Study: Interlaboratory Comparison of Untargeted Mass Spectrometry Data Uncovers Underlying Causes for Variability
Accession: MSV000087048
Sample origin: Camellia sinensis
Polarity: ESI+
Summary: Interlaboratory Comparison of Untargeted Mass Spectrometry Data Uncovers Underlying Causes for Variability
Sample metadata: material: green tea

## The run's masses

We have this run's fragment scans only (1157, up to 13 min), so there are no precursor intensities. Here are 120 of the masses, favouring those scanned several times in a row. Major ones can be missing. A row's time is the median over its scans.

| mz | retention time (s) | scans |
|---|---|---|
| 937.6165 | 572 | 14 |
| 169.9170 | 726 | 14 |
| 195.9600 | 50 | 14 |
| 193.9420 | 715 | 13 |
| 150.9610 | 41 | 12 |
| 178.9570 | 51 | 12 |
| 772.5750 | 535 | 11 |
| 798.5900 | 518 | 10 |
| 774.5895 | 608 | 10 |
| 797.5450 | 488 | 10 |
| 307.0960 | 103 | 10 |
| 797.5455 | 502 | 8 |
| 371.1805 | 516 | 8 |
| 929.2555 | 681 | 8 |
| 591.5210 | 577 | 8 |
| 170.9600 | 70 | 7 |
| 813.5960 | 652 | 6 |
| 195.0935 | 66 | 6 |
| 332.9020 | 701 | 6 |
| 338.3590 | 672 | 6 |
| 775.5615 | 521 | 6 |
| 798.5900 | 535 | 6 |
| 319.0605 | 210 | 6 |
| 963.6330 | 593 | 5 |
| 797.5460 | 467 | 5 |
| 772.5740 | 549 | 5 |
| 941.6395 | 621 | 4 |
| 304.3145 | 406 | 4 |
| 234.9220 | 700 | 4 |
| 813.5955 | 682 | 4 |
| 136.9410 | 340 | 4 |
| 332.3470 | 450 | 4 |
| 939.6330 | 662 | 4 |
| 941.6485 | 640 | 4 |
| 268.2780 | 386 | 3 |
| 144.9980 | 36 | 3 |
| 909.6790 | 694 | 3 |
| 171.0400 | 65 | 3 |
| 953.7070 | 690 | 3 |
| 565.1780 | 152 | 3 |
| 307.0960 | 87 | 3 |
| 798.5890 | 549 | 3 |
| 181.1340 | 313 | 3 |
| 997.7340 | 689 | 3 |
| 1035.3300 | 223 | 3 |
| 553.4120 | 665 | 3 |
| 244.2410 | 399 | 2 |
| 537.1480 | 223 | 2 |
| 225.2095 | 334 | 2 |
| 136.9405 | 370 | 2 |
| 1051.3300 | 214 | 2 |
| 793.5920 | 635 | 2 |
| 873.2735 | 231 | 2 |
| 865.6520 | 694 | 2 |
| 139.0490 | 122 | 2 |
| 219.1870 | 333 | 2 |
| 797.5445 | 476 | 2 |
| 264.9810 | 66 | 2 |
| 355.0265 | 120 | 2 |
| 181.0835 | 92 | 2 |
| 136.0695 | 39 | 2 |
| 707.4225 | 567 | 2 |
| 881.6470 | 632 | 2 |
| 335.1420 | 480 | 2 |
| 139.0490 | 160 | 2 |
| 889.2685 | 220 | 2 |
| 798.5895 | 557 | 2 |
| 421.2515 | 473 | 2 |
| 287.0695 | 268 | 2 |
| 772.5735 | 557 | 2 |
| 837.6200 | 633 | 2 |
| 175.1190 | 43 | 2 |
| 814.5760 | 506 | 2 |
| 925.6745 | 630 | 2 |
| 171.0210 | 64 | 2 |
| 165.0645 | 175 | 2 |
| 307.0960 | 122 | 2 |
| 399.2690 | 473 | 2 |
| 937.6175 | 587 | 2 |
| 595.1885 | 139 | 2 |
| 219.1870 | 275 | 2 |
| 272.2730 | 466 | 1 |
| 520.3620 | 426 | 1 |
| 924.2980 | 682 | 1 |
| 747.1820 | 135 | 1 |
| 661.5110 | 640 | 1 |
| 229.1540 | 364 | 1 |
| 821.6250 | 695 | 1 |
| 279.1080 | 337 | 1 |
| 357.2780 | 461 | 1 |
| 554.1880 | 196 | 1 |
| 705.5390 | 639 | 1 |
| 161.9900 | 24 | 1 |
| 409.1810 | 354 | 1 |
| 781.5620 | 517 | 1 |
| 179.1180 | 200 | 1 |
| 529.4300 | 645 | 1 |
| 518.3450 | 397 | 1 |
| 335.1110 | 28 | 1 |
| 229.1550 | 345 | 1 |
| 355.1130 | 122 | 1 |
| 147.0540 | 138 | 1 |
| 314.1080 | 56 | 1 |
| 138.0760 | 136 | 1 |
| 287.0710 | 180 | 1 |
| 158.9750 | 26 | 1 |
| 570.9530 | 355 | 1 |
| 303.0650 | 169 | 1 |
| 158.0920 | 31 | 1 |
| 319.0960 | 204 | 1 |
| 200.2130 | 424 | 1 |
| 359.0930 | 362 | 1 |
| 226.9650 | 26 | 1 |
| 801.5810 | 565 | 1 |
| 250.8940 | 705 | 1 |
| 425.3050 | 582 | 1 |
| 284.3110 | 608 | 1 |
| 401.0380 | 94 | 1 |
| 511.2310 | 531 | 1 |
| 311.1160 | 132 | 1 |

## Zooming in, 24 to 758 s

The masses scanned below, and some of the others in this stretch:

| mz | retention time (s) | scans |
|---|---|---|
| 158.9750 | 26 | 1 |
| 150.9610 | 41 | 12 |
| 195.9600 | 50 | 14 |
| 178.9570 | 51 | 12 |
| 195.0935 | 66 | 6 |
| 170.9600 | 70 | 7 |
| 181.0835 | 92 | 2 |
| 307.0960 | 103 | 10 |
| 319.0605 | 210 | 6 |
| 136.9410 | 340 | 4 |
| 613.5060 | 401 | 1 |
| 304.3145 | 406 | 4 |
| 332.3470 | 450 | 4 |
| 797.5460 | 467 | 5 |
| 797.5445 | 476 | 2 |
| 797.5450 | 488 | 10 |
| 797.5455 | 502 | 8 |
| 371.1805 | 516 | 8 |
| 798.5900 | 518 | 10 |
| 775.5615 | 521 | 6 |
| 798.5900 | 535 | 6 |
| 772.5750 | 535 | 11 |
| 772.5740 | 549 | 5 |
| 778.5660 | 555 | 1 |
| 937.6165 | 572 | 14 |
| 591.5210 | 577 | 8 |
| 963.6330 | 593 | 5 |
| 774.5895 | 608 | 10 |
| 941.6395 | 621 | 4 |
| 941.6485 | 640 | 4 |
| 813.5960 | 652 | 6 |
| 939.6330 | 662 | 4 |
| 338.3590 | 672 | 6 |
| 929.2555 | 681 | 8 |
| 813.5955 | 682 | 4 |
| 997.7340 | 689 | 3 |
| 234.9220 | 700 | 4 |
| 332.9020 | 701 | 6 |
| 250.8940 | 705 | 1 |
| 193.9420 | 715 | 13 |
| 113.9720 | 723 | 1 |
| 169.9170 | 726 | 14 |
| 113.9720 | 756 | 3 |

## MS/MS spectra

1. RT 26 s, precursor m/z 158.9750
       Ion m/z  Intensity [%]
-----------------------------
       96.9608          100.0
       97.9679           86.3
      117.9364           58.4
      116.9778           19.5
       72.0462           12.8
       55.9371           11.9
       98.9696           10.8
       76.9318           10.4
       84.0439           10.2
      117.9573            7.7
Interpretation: Likely inorganic or metal-containing ion.

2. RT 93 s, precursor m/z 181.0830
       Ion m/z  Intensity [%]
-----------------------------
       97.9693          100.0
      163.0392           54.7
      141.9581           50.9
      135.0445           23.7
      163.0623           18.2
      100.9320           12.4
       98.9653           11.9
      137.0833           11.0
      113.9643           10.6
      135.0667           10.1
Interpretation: Ion formula probably C8H14NaO3+. This spectrum alone may not be enough to confirm it.

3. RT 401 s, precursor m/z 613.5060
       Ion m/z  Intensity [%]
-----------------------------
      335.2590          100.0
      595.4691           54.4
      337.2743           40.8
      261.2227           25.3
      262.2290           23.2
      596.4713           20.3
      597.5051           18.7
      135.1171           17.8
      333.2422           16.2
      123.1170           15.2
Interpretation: Ion formula probably C36H69O7+.
Fragment ions:
  123.1170 C9H15+
  135.1171 C10H15+
  261.2227 C18H29O+
  333.2422 C21H33O3+
  335.2590 C21H35O3+
  337.2743 C21H37O3+

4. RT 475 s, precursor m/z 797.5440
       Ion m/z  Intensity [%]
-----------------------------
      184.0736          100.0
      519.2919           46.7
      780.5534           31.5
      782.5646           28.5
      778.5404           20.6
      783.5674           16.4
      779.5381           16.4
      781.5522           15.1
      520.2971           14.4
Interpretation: Ion formula probably C41H79N2NaO9P+. This ion alone may not settle the call.

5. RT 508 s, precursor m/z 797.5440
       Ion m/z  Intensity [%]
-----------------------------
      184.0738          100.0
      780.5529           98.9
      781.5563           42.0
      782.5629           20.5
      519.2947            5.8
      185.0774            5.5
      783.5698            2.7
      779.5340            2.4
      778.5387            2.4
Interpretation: Ion formula probably C41H79N2NaO9P+. This ion alone may not settle the call.

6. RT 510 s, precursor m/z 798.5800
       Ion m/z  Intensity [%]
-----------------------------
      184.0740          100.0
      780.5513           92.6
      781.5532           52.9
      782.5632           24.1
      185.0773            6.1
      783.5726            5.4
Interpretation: A weak lead: PC O-35:1, C43H86NO7P, [M+K]+. This ion alone may not settle the call.
Fragment ions:
  781.5532 C43H83KO7P+ (loss of NH3)

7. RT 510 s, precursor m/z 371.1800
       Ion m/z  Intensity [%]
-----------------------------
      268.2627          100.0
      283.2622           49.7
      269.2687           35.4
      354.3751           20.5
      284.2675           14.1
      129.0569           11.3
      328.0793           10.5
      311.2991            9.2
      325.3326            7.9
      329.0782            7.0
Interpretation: Likely siloxane background ion. A better scan would help confirm this.

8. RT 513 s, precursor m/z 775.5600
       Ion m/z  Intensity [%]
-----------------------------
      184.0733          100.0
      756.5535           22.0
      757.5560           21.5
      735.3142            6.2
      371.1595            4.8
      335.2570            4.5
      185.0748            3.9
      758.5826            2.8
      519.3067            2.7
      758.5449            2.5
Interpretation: Ion formula probably C41H80N2O9P+. A better scan would help confirm this.
Fragment ions:
  184.0733 C5H15NO4P+
  757.5560 C41H78N2O8P+ (loss of H2O)

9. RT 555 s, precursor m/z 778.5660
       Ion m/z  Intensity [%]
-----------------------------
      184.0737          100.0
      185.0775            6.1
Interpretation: Ion formula probably C45H81NO7P+. A better scan would help confirm this.
Fragment ions:
  184.0737 C5H15NO4P+

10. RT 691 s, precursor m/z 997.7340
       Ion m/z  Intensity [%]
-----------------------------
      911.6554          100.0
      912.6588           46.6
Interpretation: Likely siloxane background ion. A better scan would help confirm this.

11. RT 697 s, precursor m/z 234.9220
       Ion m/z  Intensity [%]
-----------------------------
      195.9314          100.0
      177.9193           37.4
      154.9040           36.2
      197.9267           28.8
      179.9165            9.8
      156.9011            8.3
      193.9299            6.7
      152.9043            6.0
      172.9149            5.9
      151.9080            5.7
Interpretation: Likely inorganic or metal-containing ion.

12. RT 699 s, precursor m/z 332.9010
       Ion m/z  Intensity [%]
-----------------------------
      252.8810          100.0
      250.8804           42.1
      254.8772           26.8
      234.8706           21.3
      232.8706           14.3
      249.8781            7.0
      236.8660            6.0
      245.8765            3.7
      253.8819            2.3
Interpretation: Likely inorganic or metal-containing ion.

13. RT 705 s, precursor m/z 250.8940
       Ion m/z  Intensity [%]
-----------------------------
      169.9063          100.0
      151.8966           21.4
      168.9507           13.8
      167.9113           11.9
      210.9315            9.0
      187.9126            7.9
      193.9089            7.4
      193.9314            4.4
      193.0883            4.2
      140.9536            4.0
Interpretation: Likely inorganic or metal-containing ion.

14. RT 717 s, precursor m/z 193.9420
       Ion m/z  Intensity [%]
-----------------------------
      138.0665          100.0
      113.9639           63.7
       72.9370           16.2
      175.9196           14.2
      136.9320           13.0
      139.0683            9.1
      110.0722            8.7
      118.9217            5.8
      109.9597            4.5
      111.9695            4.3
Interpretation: Likely inorganic or metal-containing ion.

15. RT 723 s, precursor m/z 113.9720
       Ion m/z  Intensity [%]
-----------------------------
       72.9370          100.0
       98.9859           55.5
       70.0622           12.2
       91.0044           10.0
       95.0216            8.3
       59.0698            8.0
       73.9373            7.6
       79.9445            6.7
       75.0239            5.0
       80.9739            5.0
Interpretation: Likely inorganic or metal-containing ion.

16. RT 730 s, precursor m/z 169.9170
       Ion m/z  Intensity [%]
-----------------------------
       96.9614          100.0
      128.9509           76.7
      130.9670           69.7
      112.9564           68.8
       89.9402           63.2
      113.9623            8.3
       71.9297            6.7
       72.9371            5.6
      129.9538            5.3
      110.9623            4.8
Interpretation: Likely inorganic or metal-containing ion.

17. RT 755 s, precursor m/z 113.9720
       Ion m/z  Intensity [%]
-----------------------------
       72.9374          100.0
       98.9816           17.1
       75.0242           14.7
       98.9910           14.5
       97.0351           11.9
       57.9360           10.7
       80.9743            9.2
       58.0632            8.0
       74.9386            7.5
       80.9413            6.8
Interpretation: Likely inorganic or metal-containing ion.

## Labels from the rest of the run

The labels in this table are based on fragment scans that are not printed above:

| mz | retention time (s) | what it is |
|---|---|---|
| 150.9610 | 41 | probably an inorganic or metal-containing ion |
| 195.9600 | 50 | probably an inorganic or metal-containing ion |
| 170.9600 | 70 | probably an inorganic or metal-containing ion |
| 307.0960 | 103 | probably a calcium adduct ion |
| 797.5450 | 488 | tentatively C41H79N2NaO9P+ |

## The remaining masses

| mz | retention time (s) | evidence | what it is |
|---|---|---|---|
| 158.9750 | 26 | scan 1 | probably an inorganic or metal-containing ion |
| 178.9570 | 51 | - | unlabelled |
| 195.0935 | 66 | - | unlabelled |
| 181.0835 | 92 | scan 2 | tentatively C8H14NaO3+ |
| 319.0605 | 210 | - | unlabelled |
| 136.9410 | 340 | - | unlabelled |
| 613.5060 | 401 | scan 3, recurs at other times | tentatively C36H69O7+ (perhaps background, or a peak's tail) |
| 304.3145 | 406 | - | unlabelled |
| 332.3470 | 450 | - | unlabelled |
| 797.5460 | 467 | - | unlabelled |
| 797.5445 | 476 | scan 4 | tentatively C41H79N2NaO9P+ |
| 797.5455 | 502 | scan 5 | tentatively C41H79N2NaO9P+ |
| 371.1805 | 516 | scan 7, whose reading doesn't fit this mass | unlabelled |
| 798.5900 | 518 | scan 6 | tentatively PC O-35:1, C43H86NO7P [M+K]+ |
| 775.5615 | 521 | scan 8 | tentatively C41H80N2O9P+ |
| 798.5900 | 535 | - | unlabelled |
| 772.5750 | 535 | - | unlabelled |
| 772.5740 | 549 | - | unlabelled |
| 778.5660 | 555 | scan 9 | tentatively C45H81NO7P+ |
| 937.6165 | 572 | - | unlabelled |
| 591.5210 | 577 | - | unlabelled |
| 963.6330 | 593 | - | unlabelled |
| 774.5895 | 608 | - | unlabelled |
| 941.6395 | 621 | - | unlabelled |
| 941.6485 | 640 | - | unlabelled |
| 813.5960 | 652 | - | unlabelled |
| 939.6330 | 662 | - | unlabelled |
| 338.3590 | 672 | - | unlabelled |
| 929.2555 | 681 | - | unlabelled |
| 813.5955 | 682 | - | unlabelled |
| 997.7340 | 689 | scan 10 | probably a siloxane background ion |
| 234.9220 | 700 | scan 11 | probably an inorganic or metal-containing ion |
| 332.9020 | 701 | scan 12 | probably an inorganic or metal-containing ion |
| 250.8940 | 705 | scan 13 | probably an inorganic or metal-containing ion |
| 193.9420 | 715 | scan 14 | probably an inorganic or metal-containing ion |
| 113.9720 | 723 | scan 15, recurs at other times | probably an inorganic or metal-containing ion (perhaps background, or a peak's tail) |
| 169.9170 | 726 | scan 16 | probably an inorganic or metal-containing ion |
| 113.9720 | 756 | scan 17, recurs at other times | probably an inorganic or metal-containing ion (perhaps background, or a peak's tail) |